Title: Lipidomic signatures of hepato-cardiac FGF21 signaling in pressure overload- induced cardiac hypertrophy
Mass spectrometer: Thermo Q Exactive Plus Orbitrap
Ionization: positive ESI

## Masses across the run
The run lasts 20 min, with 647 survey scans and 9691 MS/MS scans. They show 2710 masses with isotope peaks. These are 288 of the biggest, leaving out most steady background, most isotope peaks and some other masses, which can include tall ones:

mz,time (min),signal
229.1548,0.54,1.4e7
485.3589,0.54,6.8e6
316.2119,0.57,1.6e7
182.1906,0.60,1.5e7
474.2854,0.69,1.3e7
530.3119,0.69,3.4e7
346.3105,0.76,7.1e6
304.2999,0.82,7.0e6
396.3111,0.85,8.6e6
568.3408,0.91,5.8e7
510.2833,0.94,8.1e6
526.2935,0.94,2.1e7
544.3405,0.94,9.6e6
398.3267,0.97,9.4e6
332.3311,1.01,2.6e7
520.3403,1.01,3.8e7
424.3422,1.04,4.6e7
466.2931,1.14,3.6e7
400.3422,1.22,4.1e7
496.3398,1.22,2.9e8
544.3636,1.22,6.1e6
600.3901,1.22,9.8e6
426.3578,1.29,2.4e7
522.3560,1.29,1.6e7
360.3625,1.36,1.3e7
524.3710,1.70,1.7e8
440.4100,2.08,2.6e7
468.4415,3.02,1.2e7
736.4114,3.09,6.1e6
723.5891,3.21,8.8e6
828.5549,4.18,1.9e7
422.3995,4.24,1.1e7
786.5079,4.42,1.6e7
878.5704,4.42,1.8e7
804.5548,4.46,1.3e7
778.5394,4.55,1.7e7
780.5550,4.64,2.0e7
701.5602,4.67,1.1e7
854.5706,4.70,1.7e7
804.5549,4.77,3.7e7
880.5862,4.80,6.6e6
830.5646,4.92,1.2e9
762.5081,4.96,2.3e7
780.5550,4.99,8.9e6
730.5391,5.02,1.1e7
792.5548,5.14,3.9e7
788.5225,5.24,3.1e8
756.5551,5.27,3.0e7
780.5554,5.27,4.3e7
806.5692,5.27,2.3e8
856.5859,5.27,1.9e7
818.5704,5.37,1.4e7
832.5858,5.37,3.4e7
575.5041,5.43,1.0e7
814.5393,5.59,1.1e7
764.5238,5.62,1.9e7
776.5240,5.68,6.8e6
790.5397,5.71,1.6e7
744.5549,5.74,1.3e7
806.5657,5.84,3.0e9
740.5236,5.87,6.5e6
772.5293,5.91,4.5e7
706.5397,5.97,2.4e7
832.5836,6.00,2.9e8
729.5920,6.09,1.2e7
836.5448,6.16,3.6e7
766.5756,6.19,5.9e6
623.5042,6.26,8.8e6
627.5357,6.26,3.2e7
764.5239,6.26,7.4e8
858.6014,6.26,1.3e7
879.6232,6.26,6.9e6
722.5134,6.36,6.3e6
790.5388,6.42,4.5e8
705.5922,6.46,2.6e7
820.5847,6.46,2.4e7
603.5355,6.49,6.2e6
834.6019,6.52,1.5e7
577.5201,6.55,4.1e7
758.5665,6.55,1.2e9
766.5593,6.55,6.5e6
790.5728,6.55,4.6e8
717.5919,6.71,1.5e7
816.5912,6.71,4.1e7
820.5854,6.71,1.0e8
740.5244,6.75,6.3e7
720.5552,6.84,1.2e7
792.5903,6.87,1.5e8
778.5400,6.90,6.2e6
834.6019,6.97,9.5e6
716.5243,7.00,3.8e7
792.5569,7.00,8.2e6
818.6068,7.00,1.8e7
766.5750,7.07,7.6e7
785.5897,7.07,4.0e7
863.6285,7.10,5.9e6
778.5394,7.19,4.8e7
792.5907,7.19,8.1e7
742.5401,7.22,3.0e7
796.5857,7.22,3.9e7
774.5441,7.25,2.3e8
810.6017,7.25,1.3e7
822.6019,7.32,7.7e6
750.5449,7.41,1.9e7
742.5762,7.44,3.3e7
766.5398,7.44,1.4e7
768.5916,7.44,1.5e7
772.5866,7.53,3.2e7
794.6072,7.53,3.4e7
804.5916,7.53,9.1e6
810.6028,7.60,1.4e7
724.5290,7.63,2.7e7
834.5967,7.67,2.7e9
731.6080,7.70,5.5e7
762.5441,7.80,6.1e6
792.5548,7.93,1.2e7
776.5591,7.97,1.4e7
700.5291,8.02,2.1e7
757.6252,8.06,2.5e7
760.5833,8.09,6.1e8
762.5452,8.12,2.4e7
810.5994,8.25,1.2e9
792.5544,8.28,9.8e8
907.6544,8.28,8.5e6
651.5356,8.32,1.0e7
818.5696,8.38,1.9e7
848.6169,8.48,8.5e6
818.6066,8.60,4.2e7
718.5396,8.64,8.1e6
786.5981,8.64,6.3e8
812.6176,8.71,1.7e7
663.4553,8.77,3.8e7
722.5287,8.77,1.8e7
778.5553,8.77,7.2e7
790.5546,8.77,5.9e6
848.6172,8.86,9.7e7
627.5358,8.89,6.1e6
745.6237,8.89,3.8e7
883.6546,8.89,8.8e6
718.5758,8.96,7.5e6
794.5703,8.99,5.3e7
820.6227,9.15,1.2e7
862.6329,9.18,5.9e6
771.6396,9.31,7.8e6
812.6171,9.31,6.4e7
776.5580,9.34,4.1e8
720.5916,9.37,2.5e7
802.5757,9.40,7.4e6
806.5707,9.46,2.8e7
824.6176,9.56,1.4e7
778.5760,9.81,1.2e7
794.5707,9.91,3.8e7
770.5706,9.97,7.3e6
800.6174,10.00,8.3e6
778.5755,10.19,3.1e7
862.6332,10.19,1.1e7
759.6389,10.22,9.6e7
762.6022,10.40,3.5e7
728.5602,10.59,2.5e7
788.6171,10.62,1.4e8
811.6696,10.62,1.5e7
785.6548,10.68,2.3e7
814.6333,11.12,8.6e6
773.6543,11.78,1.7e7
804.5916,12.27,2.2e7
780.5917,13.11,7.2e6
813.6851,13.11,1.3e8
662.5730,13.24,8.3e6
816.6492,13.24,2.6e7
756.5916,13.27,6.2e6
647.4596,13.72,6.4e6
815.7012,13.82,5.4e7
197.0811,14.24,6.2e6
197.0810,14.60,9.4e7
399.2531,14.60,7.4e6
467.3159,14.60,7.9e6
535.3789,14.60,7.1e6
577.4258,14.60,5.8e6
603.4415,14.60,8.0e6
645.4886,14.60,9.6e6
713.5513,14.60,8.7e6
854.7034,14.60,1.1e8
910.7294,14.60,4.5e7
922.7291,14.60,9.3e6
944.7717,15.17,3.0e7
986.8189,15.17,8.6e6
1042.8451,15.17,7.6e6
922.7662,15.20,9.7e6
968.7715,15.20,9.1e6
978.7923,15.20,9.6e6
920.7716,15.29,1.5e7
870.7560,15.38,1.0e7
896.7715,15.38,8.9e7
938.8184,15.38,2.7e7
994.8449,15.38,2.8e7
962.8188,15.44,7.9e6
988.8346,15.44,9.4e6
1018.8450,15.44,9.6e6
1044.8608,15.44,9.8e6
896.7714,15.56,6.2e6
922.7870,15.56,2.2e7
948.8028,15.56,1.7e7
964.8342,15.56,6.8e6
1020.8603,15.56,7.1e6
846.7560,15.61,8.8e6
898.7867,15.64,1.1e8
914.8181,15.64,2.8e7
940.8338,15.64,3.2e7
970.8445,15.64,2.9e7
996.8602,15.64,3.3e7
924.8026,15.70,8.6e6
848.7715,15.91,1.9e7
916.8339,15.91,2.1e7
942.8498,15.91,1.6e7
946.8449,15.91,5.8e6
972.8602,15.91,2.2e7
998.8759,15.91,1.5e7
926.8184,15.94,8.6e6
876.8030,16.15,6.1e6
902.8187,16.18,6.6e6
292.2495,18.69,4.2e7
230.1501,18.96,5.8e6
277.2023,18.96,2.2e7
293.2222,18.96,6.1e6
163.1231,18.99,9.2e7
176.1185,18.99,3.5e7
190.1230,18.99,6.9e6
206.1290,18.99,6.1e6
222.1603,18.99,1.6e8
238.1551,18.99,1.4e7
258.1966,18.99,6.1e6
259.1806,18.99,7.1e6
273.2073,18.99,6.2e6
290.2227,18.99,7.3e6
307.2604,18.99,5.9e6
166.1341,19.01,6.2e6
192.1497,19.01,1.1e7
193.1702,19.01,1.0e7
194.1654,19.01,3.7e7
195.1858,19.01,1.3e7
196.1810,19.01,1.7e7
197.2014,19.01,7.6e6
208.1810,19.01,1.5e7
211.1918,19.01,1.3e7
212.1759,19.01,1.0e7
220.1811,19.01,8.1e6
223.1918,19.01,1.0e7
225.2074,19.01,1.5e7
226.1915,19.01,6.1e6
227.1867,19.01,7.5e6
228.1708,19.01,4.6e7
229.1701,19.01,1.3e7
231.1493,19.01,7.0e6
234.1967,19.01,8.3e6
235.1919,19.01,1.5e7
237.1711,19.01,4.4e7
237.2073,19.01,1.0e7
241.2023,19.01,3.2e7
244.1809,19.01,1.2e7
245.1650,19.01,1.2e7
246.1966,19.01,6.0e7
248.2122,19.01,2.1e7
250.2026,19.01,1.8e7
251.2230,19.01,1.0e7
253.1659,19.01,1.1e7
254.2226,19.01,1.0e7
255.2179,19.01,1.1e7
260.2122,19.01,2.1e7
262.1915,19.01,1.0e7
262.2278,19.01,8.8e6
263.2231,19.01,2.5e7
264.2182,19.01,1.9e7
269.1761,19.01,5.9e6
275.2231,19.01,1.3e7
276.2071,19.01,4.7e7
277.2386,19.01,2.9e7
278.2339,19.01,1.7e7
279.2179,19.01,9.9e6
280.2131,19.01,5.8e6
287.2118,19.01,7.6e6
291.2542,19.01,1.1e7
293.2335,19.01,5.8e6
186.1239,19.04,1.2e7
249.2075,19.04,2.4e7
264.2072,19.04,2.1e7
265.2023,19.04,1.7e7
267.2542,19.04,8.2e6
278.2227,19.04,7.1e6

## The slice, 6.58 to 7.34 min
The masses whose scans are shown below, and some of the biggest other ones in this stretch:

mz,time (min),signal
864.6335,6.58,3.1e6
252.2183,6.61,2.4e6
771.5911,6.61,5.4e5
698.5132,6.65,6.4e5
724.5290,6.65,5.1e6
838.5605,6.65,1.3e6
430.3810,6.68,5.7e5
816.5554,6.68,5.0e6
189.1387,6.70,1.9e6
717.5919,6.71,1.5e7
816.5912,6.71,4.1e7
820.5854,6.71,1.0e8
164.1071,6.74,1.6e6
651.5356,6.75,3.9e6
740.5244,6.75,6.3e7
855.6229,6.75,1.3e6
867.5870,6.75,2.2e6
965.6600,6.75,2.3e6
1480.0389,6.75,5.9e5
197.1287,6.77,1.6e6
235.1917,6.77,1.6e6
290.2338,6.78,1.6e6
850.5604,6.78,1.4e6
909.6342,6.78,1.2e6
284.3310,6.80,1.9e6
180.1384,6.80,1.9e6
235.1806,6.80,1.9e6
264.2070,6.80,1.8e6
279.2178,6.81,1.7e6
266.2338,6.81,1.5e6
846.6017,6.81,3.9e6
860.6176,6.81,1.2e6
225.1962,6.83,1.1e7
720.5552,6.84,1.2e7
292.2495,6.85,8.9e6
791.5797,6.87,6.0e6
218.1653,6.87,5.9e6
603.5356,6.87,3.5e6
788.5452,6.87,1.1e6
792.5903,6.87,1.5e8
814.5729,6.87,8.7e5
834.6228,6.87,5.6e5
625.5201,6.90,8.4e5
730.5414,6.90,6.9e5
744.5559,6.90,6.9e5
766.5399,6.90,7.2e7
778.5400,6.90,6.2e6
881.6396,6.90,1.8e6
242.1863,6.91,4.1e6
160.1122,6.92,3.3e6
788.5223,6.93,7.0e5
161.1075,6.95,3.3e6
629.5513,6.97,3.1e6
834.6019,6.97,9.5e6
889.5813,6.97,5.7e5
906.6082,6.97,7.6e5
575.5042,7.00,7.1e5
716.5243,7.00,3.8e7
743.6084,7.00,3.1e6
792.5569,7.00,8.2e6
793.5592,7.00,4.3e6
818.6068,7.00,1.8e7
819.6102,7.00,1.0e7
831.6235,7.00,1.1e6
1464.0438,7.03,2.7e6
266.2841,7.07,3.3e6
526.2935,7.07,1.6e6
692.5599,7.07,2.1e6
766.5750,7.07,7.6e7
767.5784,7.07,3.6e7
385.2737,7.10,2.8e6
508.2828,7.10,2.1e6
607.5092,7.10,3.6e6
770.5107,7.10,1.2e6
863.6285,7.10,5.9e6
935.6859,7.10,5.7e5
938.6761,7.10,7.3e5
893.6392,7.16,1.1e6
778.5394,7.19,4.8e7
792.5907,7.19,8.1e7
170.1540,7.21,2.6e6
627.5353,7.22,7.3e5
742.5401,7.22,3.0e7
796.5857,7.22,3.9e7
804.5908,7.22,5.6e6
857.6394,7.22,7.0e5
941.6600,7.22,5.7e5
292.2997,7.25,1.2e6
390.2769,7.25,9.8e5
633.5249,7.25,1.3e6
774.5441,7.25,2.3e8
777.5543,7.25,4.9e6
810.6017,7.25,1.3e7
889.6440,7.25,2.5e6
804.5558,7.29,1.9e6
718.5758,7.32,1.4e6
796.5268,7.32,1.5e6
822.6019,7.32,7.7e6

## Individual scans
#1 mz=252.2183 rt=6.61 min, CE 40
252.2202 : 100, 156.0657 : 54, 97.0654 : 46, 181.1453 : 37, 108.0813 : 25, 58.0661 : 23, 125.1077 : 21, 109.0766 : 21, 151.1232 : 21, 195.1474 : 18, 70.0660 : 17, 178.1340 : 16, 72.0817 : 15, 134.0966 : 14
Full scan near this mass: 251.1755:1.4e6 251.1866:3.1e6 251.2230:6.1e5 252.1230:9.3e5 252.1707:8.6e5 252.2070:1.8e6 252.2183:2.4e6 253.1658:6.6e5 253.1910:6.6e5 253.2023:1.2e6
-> Low-mass fragments fit 151.1232 C9H15N2+, 125.1077 C7H13N2+, 109.0766 C6H9N2+. The spectrum may be mixed.

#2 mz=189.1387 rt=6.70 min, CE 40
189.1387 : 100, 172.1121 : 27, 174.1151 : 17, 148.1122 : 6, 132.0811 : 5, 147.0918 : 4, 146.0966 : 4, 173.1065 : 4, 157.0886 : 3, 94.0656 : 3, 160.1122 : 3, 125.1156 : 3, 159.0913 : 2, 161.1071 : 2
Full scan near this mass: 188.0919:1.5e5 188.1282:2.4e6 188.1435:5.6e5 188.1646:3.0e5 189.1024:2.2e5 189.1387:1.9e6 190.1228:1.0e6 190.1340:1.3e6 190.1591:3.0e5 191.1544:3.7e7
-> Ion formula probably C12H17N2+. The call may need more than this one scan.
Peak assignments:
- m/z 189.1387 C12H17N2+ (precursor)
- m/z 174.1151 C11H14N2+•
- m/z 172.1121 C12H14N+ (NH3 lost)
- m/z 160.1122 C11H14N+ (CH3N lost)
- m/z 157.0886 C11H11N+•
- m/z 148.1122 C10H14N+ (C2H3N lost)
- m/z 147.0918 C9H11N2+ (C3H6 lost)
- m/z 146.0966 C10H12N+ (C2H5N lost)
- m/z 132.0811 C9H10N+ (C3H7N lost)
- m/z 94.0656 C6H8N+ (C6H9N lost)

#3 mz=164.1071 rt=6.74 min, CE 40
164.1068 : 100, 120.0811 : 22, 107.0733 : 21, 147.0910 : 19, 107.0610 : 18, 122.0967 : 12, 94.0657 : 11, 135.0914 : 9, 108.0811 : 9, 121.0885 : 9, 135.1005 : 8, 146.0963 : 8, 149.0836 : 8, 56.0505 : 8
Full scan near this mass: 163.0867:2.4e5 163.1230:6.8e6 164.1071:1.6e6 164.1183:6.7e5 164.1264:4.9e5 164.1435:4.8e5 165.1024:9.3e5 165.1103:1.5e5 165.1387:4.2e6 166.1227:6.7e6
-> The ion is C10H14NO+.
Peak assignments:
- m/z 164.1068 C10H14NO+ (precursor)
- m/z 149.0836 C9H11NO+•
- m/z 146.0963 C10H12N+ (H2O lost)
- m/z 121.0885 C8H11N+•
- m/z 108.0811 C7H10N+ (C3H4O lost)
- m/z 107.0733 C7H9N+•
- m/z 94.0657 C6H8N+ (C4H6O lost)
- m/z 56.0505 C3H6N+

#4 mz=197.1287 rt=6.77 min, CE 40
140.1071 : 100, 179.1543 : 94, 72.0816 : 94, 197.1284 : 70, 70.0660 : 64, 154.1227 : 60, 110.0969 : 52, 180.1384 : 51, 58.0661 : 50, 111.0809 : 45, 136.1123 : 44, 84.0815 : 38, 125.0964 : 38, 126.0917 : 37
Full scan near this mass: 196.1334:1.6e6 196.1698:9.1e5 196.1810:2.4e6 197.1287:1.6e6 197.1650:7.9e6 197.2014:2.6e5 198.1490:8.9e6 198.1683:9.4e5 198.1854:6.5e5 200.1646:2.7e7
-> Ion formula probably C10H17N2O2+. The spectrum may be mixed.
Peak assignments:
- m/z 197.1284 C10H17N2O2+ (precursor)
- m/z 154.1227 C9H16NO+ (HNCO lost)
- m/z 140.1071 C8H14NO+ (C2H3NO lost)
- m/z 136.1123 C9H14N+ (CH3NO2 lost)
- m/z 126.0917 C7H12NO+ (C3H5NO lost)
- m/z 125.0964 C8H13O+ (C2H4N2O lost)
- m/z 111.0809 C7H11O+ (C3H6N2O lost)
- m/z 110.0969 C7H12N+ (C3H5NO2 lost)
- m/z 84.0815 C5H10N+
- m/z 72.0816 C4H10N+
- m/z 70.0660 C4H8N+
- m/z 58.0661 C3H8N+

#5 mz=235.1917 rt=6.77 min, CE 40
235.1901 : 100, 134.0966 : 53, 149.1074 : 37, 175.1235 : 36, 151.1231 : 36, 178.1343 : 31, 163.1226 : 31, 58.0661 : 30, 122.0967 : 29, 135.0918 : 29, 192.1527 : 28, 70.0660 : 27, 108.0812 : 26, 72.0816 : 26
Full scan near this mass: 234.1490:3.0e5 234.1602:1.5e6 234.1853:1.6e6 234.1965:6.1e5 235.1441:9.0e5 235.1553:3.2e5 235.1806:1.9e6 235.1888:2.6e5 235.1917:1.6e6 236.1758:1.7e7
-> Formula candidates: C13H23N4+, score 0.53. Top candidate: [M+H]+ of C13H22N4. Assuming C13H23N4+: fragments: 178.1343 C10H16N3+, 175.1235 C11H15N2+, 151.1231 C9H15N2+, 149.1074 C9H13N2+, 108.0812 C7H10N+, 72.0816 C4H10N+, 70.0660 C4H8N+, 58.0661 C3H8N+. The spectrum may be mixed.

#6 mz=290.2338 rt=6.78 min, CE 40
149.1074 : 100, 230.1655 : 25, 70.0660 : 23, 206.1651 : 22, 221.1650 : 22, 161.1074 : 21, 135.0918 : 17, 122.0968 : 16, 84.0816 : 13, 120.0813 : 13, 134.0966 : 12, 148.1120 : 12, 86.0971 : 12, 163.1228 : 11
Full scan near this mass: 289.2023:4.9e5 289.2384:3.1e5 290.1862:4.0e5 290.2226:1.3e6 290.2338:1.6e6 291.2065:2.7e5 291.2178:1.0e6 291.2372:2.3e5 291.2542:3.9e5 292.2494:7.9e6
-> Formula candidates: C16H28N5+, score 0.21. Low-mass fragments fit 161.1074 C10H13N2+, 149.1074 C9H13N2+, 86.0971 C5H12N+, 84.0816 C5H10N+, 70.0660 C4H8N+. Often a marker: 70.0660 (proline immonium); isomers are possible. The spectrum may be mixed.

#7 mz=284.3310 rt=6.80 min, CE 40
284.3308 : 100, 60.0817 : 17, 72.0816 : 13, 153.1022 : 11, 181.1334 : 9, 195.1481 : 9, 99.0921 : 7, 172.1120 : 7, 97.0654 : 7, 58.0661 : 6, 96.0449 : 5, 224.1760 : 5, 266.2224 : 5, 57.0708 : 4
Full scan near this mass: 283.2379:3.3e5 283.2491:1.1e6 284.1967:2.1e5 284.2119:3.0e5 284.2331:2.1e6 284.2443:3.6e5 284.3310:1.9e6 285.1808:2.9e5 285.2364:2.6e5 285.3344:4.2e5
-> Low-mass fragments fit 72.0816 C4H10N+, 60.0817 C3H10N+, 58.0661 C3H8N+, 57.0708 C4H9+. The spectrum may be mixed.

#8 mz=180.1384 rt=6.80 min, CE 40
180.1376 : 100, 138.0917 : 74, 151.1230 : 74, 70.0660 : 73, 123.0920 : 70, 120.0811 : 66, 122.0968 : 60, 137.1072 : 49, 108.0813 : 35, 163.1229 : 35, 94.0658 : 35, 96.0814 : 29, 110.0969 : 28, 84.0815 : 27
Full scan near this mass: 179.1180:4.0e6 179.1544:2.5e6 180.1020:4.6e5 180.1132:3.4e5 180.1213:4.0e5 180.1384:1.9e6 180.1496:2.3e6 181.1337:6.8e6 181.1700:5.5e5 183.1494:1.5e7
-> Ion formula probably C11H18NO+. The spectrum may be mixed.
Peak assignments:
- m/z 180.1376 C11H18NO+ (precursor)
- m/z 138.0917 C8H12NO+ (C3H6 lost)
- m/z 110.0969 C7H12N+ (C4H6O lost)
- m/z 108.0813 C7H10N+ (C4H8O lost)
- m/z 96.0814 C6H10N+ (C5H8O lost)
- m/z 94.0658 C6H8N+ (C5H10O lost)
- m/z 84.0815 C5H10N+ (C6H8O lost)
- m/z 70.0660 C4H8N+

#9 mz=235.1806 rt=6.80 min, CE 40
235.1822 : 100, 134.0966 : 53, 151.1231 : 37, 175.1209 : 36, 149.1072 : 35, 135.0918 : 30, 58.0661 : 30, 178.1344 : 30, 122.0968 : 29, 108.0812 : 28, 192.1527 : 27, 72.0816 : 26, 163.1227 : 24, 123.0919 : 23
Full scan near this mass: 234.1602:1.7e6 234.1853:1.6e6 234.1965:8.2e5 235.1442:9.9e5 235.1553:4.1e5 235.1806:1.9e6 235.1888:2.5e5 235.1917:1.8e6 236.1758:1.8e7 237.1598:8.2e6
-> Low-mass fragments fit 151.1231 C9H15N2+, 123.0919 C7H11N2+, 108.0812 C7H10N+, 72.0816 C4H10N+, 58.0661 C3H8N+. The spectrum may be mixed.

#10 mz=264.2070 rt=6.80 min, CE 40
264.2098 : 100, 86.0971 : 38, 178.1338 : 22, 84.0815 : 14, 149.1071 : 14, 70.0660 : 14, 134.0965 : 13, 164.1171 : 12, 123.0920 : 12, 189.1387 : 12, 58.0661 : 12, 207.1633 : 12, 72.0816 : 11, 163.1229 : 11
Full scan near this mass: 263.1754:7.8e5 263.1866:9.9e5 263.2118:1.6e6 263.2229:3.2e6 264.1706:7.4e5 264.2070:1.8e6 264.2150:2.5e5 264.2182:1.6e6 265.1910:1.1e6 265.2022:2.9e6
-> Low-mass fragments fit 123.0920 C7H11N2+, 86.0971 C5H12N+, 84.0815 C5H10N+, 72.0816 C4H10N+, 70.0660 C4H8N+, 58.0661 C3H8N+. Often a marker: 86.0971 (leucine or isoleucine immonium), 84.0815 (lysine or pipecolate immonium), 70.0660 (proline immonium); isomers are possible. The spectrum may be mixed.

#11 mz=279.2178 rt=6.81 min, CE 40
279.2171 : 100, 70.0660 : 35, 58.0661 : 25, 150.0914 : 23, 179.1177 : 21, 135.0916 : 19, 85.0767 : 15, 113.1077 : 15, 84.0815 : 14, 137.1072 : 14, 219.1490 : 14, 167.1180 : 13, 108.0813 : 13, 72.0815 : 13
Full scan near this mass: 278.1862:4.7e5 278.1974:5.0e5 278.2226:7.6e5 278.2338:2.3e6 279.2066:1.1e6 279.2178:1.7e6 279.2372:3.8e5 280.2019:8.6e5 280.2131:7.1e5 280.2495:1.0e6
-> Formula candidates: C15H27N4O+, score 0.34. Low-mass fragments fit 113.1077 C6H13N2+, 108.0813 C7H10N+, 85.0767 C4H9N2+, 84.0815 C5H10N+, 72.0815 C4H10N+, 70.0660 C4H8N+, 58.0661 C3H8N+. Often a marker: 84.0815 (lysine or pipecolate immonium), 70.0660 (proline immonium); isomers are possible. The spectrum may be mixed.

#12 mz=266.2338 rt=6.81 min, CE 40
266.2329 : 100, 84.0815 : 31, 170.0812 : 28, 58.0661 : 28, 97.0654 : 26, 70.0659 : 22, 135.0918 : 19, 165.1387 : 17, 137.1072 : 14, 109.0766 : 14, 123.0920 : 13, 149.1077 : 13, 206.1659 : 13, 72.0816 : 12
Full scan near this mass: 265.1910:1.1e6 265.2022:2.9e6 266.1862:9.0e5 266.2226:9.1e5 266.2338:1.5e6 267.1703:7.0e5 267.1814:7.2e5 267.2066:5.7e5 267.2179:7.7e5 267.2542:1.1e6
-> Low-mass fragments fit 165.1387 C10H17N2+, 149.1077 C9H13N2+, 137.1072 C8H13N2+, 123.0920 C7H11N2+, 109.0766 C6H9N2+, 58.0661 C3H8N+. The spectrum may be mixed.

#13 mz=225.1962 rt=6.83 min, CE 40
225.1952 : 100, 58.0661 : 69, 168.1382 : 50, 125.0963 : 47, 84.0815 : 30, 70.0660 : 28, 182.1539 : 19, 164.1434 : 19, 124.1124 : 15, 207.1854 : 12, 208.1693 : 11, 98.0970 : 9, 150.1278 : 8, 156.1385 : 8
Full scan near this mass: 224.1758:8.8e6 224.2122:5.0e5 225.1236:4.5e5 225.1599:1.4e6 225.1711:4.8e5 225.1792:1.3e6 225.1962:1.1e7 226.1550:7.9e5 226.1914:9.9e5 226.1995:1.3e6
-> Losses from the precursor: NH3 to 208.1693, H2O to 207.1854. Low-mass fragments fit 164.1434 C11H18N+, 150.1278 C10H16N+, 124.1124 C8H14N+, 98.0970 C6H12N+, 84.0815 C5H10N+, 70.0660 C4H8N+, 58.0661 C3H8N+. Often a marker: 84.0815 (lysine or pipecolate immonium), 70.0660 (proline immonium); isomers are possible.

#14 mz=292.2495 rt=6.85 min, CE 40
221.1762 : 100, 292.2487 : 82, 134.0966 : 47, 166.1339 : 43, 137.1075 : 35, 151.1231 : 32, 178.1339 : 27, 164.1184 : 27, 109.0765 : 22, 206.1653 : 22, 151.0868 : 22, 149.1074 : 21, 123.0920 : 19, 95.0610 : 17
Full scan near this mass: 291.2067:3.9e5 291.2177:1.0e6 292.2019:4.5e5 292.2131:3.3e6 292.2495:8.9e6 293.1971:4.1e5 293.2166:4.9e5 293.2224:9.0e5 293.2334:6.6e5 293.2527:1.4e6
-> Formula candidates: C16H30N5+, score 0.81. Top candidate: [M+H]+ of C16H29N5. Assuming C16H30N5+: assigned product ions: 221.1762 C12H21N4+, 206.1653 C12H20N3+, 178.1339 C10H16N3+, 166.1339 C9H16N3+, 164.1184 C9H14N3+, 151.1231 C9H15N2+, 149.1074 C9H13N2+, 137.1075 C8H13N2+, 123.0920 C7H11N2+, 109.0765 C6H9N2+, 95.0610 C5H7N2+.

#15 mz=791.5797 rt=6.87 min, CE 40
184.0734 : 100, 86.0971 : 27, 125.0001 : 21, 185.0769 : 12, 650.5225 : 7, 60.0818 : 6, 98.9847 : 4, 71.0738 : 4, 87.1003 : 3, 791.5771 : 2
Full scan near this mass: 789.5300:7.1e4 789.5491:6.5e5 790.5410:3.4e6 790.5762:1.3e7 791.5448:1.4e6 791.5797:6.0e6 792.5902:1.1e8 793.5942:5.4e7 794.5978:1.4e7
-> Likely the lipid PC O-38:7 (C46H80NO7P, [M+H]+). The selected precursor is its M+1 isotope peak.

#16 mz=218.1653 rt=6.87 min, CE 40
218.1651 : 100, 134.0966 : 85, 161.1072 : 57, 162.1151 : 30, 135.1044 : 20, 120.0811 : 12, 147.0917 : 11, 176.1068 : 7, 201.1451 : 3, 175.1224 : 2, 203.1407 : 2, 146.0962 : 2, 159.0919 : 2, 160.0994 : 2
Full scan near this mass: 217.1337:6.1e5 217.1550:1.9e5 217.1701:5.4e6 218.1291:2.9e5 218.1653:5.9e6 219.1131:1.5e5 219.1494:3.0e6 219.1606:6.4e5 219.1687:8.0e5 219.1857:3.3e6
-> Ion formula probably C13H20N3+.
Peak assignments:
- m/z 218.1651 C13H20N3+ (precursor)
- m/z 162.1151 C10H14N2+•
- m/z 161.1072 C10H13N2+ (C3H7N lost)
- m/z 147.0917 C9H11N2+ (C4H9N lost)

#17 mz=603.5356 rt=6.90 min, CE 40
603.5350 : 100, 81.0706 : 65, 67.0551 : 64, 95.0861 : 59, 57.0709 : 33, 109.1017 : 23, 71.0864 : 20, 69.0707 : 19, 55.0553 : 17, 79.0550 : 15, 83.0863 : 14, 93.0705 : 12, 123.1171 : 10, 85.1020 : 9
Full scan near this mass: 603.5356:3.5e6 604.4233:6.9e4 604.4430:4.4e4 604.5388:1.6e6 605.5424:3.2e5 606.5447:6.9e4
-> Ion C39H71O4+, likely [M+H-H2O]+ of C39H72O5; structure open.
Peak assignments:
- m/z 603.5350 C39H71O4+ (precursor)
- m/z 123.1171 C9H15+
- m/z 109.1017 C8H13+
- m/z 95.0861 C7H11+
- m/z 93.0705 C7H9+
- m/z 85.1020 C6H13+
- m/z 83.0863 C6H11+
- m/z 81.0706 C6H9+
- m/z 79.0550 C6H7+
- m/z 71.0864 C5H11+
- m/z 69.0707 C5H9+
- m/z 67.0551 C5H7+
- m/z 57.0709 C4H9+
- m/z 55.0553 C4H7+

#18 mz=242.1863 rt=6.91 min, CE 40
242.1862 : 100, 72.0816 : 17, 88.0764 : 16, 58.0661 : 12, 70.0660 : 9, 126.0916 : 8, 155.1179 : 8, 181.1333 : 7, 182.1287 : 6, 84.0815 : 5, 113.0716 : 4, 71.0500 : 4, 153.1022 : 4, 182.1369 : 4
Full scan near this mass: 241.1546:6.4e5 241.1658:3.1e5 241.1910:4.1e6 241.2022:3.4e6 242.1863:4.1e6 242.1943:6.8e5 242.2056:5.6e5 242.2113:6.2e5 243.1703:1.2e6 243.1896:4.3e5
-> Ion formula probably C12H24N3O2+. The call may need more than this one scan.
Peak assignments:
- m/z 242.1862 C12H24N3O2+ (precursor)
- m/z 182.1287 C9H16N3O+ (C3H8O lost)
- m/z 155.1179 C8H15N2O+ (C4H9NO lost)
- m/z 153.1022 C8H13N2O+ (C4H11NO lost)
- m/z 126.0916 C7H12NO+
- m/z 113.0716 C5H9N2O+
- m/z 88.0764 C4H10NO+
- m/z 84.0815 C5H10N+
- m/z 72.0816 C4H10N+
- m/z 71.0500 C4H7O+
- m/z 70.0660 C4H8N+
- m/z 58.0661 C3H8N+

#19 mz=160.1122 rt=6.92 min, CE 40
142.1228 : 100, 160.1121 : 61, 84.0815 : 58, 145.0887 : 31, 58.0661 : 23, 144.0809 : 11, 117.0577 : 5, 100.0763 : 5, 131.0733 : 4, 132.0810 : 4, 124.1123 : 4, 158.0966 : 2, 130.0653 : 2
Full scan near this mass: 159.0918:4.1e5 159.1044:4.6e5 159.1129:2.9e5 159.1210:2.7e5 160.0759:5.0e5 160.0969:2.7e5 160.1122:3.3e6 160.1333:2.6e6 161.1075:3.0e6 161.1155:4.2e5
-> Ion C11H14N+, likely [M+H]+ of C11H13N; structure open. The spectrum may be mixed.
Peak assignments:
- m/z 160.1121 C11H14N+ (precursor)
- m/z 145.0887 C10H11N+•
- m/z 144.0809 C10H10N+ (CH4 lost)
- m/z 132.0810 C9H10N+ (C2H4 lost)
- m/z 84.0815 C5H10N+ (C6H4 lost)
- m/z 58.0661 C3H8N+

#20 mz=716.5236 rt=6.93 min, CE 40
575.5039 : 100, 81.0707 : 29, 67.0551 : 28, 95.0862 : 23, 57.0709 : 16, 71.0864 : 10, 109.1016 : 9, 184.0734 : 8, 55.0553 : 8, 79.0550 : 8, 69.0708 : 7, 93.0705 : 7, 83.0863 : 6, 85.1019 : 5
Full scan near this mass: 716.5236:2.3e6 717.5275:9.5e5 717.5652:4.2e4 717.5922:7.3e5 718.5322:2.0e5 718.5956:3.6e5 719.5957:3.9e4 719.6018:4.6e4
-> The ion is C39H75NO8P+.
Peak assignments:
- m/z 575.5039 C37H67O4+
- m/z 184.0734 C5H15NO4P+
- m/z 109.1016 C8H13+
- m/z 95.0862 C7H11+
- m/z 93.0705 C7H9+
- m/z 85.1019 C6H13+
- m/z 83.0863 C6H11+
- m/z 81.0707 C6H9+
- m/z 79.0550 C6H7+
- m/z 71.0864 C5H11+
- m/z 69.0708 C5H9+
- m/z 67.0551 C5H7+
- m/z 57.0709 C4H9+
- m/z 55.0553 C4H7+

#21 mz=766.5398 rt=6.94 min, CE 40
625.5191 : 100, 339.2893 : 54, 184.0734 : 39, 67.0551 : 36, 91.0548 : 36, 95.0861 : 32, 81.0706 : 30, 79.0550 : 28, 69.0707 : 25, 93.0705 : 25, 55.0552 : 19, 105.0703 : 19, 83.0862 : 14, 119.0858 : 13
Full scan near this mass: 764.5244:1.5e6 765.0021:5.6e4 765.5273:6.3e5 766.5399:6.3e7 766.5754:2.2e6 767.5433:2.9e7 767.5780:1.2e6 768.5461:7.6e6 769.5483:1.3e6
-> The ion is C43H77NO8P+.
Peak assignments:
- m/z 184.0734 C5H15NO4P+
- m/z 119.0858 C9H11+
- m/z 105.0703 C8H9+
- m/z 95.0861 C7H11+
- m/z 93.0705 C7H9+
- m/z 91.0548 C7H7+
- m/z 83.0862 C6H11+
- m/z 81.0706 C6H9+
- m/z 79.0550 C6H7+
- m/z 69.0707 C5H9+
- m/z 67.0551 C5H7+
- m/z 55.0552 C4H7+

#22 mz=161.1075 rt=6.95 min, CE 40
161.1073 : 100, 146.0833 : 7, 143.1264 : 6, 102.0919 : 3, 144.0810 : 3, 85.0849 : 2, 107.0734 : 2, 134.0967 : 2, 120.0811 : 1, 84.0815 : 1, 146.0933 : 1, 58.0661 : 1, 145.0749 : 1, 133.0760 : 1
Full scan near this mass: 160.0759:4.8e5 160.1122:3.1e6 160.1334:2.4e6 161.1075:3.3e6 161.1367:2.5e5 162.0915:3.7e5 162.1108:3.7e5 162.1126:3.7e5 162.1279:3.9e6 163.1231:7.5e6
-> Ion formula probably C10H13N2+. The call may need more than this one scan.

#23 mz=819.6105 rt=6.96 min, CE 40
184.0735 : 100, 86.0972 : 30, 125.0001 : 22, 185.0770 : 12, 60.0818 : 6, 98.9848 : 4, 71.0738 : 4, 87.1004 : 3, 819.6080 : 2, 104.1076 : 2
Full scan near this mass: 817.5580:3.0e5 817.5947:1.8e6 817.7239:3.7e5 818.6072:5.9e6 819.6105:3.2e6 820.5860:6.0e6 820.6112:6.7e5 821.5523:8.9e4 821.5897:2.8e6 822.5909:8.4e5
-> Likely the lipid PC O-40:7 (C48H84NO7P, [M+H]+). The selected precursor is its M+1 isotope peak.

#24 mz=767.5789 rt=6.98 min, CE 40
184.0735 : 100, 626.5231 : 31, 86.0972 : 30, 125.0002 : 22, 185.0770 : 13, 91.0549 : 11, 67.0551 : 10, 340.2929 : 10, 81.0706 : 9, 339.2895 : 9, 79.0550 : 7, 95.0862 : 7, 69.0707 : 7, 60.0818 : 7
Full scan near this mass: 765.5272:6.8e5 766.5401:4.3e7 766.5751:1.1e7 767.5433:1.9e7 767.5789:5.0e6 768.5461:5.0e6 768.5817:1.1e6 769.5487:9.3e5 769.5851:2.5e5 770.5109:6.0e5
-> Ion formula probably C44H81NO7P+. The selected precursor is its M+1 isotope peak. The spectrum may be mixed.

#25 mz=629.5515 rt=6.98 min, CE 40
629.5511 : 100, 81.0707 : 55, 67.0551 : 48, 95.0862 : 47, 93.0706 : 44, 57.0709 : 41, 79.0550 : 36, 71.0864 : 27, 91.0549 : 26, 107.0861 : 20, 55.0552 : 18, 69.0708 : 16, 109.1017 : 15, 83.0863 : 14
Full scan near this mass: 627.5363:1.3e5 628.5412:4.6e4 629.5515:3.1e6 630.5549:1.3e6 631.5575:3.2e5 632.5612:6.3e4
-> Ion formula probably C41H73O4+.
Peak assignments:
- m/z 629.5511 C41H73O4+ (precursor)
- m/z 109.1017 C8H13+
- m/z 107.0861 C8H11+
- m/z 95.0862 C7H11+
- m/z 93.0706 C7H9+
- m/z 91.0549 C7H7+
- m/z 83.0863 C6H11+
- m/z 81.0707 C6H9+
- m/z 79.0550 C6H7+
- m/z 71.0864 C5H11+
- m/z 69.0708 C5H9+
- m/z 67.0551 C5H7+
- m/z 57.0709 C4H9+
- m/z 55.0552 C4H7+

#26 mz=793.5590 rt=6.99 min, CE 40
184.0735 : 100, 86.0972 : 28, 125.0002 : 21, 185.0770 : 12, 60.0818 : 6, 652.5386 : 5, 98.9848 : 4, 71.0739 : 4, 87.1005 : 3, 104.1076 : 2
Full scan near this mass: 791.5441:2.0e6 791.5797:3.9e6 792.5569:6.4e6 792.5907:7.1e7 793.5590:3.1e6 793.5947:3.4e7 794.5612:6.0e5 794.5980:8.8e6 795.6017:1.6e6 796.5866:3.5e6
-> Ion formula probably C45H79NO8P+. The spectrum may be mixed.

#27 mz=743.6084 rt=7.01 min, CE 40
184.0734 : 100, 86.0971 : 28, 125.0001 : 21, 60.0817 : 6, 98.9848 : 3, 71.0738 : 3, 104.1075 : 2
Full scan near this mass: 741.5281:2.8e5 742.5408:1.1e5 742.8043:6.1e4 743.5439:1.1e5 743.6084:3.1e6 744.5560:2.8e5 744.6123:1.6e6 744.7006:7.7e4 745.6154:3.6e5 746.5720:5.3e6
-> Fragments are those of a sphingomyelin. Mass fits SM 37:2;O2, C42H83N2O6P, as [M+H]+. Only the total of carbons and double bonds is known.
Peak assignments:
- m/z 184.0734 C5H15NO4P+
- m/z 125.0001 C2H6O4P+
- m/z 86.0971 C5H12N+
- m/z 60.0817 C3H10N+

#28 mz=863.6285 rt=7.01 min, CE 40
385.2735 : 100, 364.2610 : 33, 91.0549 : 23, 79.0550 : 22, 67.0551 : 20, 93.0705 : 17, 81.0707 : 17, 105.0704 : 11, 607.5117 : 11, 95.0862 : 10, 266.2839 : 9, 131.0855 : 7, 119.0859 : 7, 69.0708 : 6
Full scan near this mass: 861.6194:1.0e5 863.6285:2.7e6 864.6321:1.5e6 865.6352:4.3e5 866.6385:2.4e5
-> Ion formula probably C49H88N2O8P+. This ion alone may not settle the call.
Peak assignments:
- m/z 364.2610 C22H36O4+•
- m/z 131.0855 C10H11+
- m/z 119.0859 C9H11+
- m/z 105.0704 C8H9+
- m/z 95.0862 C7H11+
- m/z 93.0705 C7H9+
- m/z 91.0549 C7H7+
- m/z 81.0707 C6H9+
- m/z 79.0550 C6H7+
- m/z 69.0708 C5H9+
- m/z 67.0551 C5H7+

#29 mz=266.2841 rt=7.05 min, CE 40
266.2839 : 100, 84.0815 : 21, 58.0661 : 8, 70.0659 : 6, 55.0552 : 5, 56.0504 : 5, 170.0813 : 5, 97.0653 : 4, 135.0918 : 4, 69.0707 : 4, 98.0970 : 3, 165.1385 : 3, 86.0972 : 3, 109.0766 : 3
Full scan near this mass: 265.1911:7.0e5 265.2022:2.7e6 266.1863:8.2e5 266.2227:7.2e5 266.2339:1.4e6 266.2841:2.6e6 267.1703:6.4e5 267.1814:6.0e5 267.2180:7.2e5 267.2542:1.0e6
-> Formula candidates: C18H36N+, score 0.77. Assuming C18H36N+: fragments: 98.0970 C6H12N+, 86.0972 C5H12N+, 84.0815 C5H10N+, 70.0659 C4H8N+, 69.0707 C5H9+, 58.0661 C3H8N+, 56.0504 C3H6N+, 55.0552 C4H7+. The spectrum may be mixed.

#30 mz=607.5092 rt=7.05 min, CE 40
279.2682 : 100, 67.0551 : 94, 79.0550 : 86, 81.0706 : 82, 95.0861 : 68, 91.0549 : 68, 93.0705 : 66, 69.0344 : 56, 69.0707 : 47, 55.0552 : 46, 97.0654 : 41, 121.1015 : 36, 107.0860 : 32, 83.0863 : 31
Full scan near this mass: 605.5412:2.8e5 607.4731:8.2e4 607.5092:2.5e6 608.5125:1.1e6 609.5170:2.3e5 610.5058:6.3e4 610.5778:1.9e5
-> Ion formula probably C41H67O3+.
Peak assignments:
- m/z 121.1015 C9H13+
- m/z 107.0860 C8H11+
- m/z 97.0654 C6H9O+
- m/z 95.0861 C7H11+
- m/z 93.0705 C7H9+
- m/z 91.0549 C7H7+
- m/z 83.0863 C6H11+
- m/z 81.0706 C6H9+
- m/z 79.0550 C6H7+
- m/z 69.0707 C5H9+
- m/z 69.0344 C4H5O+
- m/z 67.0551 C5H7+
- m/z 55.0552 C4H7+

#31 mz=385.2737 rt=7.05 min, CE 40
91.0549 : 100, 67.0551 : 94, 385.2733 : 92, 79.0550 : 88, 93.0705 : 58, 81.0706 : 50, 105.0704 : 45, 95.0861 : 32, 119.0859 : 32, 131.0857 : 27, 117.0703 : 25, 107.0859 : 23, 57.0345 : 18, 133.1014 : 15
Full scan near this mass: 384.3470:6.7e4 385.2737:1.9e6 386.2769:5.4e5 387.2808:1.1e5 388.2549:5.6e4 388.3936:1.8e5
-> Formula candidates: C25H37O3+, score 0.90. Assuming C25H37O3+: fragment formulas: 133.1014 C10H13+, 131.0857 C10H11+, 119.0859 C9H11+, 117.0703 C9H9+, 107.0859 C8H11+, 105.0704 C8H9+, 95.0861 C7H11+, 93.0705 C7H9+, 91.0549 C7H7+, 81.0706 C6H9+, 79.0550 C6H7+, 67.0551 C5H7+, 57.0345 C3H5O+.

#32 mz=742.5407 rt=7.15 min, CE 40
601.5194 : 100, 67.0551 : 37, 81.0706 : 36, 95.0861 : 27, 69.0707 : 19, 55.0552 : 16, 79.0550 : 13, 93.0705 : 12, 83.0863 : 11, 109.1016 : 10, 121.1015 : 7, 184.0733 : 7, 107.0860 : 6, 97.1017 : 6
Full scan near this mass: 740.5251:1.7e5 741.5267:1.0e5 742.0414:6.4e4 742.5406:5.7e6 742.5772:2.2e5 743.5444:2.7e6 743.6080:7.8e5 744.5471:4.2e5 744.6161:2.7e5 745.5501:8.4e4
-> The ion is C41H77NO8P+. Likely class: Glycerophospholipids.
Peak assignments:
- m/z 601.5194 C39H69O4+
- m/z 184.0733 C5H15NO4P+
- m/z 121.1015 C9H13+
- m/z 109.1016 C8H13+
- m/z 107.0860 C8H11+
- m/z 97.1017 C7H13+
- m/z 95.0861 C7H11+
- m/z 93.0705 C7H9+
- m/z 83.0863 C6H11+
- m/z 81.0706 C6H9+
- m/z 79.0550 C6H7+
- m/z 69.0707 C5H9+
- m/z 67.0551 C5H7+
- m/z 55.0552 C4H7+

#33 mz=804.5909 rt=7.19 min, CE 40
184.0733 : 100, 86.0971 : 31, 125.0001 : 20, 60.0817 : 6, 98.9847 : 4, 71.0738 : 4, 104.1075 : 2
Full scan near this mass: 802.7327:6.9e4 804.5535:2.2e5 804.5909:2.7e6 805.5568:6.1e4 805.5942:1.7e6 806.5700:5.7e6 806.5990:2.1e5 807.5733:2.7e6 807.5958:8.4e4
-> Ion formula probably C47H83NO7P+.
Peak assignments:
- m/z 184.0733 C5H15NO4P+
- m/z 125.0001 C2H6O4P+
- m/z 98.9847 H4O4P+
- m/z 86.0971 C5H12N+
- m/z 60.0817 C3H10N+

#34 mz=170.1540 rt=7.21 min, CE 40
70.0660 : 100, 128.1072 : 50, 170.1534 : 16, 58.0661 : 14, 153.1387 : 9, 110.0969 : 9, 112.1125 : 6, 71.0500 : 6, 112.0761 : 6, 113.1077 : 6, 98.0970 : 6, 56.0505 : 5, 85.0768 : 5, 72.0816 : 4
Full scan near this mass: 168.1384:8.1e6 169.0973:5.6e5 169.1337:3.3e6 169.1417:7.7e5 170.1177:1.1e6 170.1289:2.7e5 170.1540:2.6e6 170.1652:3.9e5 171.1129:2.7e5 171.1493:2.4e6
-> Ion C10H20NO+, likely [M+H]+ of C10H19NO; structure open.
Peak assignments:
- m/z 170.1534 C10H20NO+ (precursor)
- m/z 128.1072 C7H14NO+ (C3H6 lost)
- m/z 112.1125 C7H14N+ (C3H6O lost)
- m/z 112.0761 C6H10NO+ (C4H10 lost)
- m/z 110.0969 C7H12N+ (C3H8O lost)
- m/z 98.0970 C6H12N+ (C4H8O lost)
- m/z 72.0816 C4H10N+ (C6H10O lost)
- m/z 71.0500 C4H7O+ (C6H13N lost)
- m/z 70.0660 C4H8N+
- m/z 58.0661 C3H8N+
- m/z 56.0505 C3H6N+

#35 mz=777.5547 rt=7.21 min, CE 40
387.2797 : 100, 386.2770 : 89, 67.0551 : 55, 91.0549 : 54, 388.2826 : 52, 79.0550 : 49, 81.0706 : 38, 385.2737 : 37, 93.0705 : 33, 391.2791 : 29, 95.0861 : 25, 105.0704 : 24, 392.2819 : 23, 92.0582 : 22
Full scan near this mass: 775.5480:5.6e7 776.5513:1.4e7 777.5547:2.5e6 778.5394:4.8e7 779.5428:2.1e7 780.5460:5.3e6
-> Ion formula probably C44H78N2O7P+. This ion alone may not settle the call.
Peak assignments:
- m/z 392.2819 C23H38NO4+
- m/z 385.2737 C18H42O6P+
- m/z 105.0704 C8H9+
- m/z 95.0861 C7H11+
- m/z 93.0705 C7H9+
- m/z 91.0549 C7H7+
- m/z 81.0706 C6H9+
- m/z 79.0550 C6H7+
- m/z 67.0551 C5H7+

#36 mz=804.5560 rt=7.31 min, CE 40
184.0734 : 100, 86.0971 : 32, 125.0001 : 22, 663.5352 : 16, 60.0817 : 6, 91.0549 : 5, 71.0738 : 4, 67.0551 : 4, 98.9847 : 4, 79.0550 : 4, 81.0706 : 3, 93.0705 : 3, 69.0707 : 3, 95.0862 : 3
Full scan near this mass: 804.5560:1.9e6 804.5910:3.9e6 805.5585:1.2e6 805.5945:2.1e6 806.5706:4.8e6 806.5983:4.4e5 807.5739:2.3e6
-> The ion is C46H79NO8P+.
Peak assignments:
- m/z 184.0734 C5H15NO4P+
- m/z 125.0001 C2H6O4P+
- m/z 91.0549 C7H7+
- m/z 86.0971 C5H12N+
- m/z 67.0551 C5H7+
- m/z 60.0817 C3H10N+

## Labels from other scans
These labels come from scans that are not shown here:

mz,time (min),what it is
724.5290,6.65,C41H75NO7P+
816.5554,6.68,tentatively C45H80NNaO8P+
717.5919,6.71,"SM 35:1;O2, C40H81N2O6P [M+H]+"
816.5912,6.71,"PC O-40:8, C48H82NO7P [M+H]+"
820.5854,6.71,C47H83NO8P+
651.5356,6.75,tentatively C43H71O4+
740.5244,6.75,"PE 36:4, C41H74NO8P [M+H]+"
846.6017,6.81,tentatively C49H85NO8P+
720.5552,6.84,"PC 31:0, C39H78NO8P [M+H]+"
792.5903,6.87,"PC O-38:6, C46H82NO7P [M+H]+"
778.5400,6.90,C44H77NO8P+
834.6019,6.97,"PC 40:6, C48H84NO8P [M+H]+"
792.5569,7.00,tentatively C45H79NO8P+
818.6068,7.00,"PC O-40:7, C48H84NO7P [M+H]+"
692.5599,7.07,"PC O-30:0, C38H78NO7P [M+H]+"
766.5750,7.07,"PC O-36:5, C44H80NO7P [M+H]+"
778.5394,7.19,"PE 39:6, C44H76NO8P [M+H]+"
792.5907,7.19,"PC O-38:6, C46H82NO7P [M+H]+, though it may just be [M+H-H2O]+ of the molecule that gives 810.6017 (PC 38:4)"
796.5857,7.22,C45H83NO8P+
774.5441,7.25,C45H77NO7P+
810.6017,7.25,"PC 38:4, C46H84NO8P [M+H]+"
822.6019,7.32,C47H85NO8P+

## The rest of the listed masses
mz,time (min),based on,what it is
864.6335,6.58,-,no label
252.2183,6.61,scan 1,no label
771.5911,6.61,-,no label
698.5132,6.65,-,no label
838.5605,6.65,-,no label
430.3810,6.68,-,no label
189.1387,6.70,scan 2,tentatively C12H17N2+
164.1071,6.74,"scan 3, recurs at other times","C10H14NO+ (perhaps background, or a peak's tail)"
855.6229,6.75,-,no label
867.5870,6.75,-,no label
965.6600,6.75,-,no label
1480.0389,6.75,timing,probably [2M+H]+ of the molecule that gives 740.5244 (PE 36:4)
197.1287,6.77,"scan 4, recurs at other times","tentatively C10H17N2O2+ (the spectrum may be mixed) (perhaps background, or a peak's tail)"
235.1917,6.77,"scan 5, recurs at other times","no label (perhaps background, or a peak's tail)"
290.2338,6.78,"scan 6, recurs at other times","no label (perhaps background, or a peak's tail)"
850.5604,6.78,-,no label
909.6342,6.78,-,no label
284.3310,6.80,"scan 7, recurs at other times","no label (perhaps background, or a peak's tail)"
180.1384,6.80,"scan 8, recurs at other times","tentatively C11H18NO+ (the spectrum may be mixed) (perhaps background, or a peak's tail)"
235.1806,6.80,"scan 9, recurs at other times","no label (perhaps background, or a peak's tail)"
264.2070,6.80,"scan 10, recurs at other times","no label (perhaps background, or a peak's tail)"
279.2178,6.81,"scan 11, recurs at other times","no label (perhaps background, or a peak's tail)"
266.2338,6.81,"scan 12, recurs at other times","no label (perhaps background, or a peak's tail)"
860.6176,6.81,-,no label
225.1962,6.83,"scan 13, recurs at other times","no label (perhaps background, or a peak's tail)"
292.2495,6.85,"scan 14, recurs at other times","no label (perhaps background, or a peak's tail)"
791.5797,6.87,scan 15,perhaps an isotope peak of C46H81NO7P+
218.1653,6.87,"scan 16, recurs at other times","tentatively C13H20N3+ (perhaps background, or a peak's tail)"
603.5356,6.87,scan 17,probably C39H72O5 [M+H-H2O]+
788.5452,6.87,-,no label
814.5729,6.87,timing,probably [M+Na]+ of the molecule that gives 792.5903 (PC O-38:6)
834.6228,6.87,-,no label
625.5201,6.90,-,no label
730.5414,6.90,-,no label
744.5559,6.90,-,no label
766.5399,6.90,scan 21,C43H77NO8P+
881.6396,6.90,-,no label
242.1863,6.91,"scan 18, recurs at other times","tentatively C12H24N3O2+ (perhaps background, or a peak's tail)"
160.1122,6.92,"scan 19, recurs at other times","probably C11H13N [M+H]+ (the spectrum may be mixed) (perhaps background, or a peak's tail)"
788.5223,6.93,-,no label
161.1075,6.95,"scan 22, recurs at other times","tentatively C10H13N2+ (perhaps background, or a peak's tail)"
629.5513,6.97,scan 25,tentatively C41H73O4+
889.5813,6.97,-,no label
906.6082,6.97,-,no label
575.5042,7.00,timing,probably an in-source fragment of the molecule that gives 716.5243 (C39H75NO8P+)
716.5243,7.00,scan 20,C39H75NO8P+
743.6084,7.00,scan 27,"SM 37:2;O2, C42H83N2O6P [M+H]+"
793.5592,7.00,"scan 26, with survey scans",probably an isotope peak of 792.5569
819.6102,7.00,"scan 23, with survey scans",probably an isotope peak of 818.6068
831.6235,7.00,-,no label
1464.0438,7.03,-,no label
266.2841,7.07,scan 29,no label
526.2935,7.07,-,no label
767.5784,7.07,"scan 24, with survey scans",probably an isotope peak of 766.5750
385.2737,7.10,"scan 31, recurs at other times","no label (perhaps background, or a peak's tail)"
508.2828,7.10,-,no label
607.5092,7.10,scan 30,tentatively C41H67O3+
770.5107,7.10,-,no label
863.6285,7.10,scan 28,tentatively C49H88N2O8P+
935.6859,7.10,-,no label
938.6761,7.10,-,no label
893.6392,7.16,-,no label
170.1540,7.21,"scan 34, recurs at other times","probably C10H19NO [M+H]+ (perhaps background, or a peak's tail)"
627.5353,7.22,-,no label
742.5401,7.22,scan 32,C41H77NO8P+
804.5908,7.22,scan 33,tentatively C47H83NO7P+
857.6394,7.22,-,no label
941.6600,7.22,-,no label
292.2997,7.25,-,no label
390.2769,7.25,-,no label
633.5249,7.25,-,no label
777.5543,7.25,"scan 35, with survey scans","probably an isotope peak of 774.5441, and not the ion that its scan alone suggests"
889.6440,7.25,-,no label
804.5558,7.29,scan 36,C46H79NO8P+
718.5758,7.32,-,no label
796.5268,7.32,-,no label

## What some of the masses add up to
- At 6.75 min, 2 masses probably come from one molecule, PE 36:4 (C41H74NO8P): 740.5244 [M+H]+ and 1480.0389 [2M+H]+.
- At 6.87 min, 2 masses probably come from one molecule, PC O-38:6 (C46H82NO7P): 792.5903 [M+H]+ and 814.5729 [M+Na]+.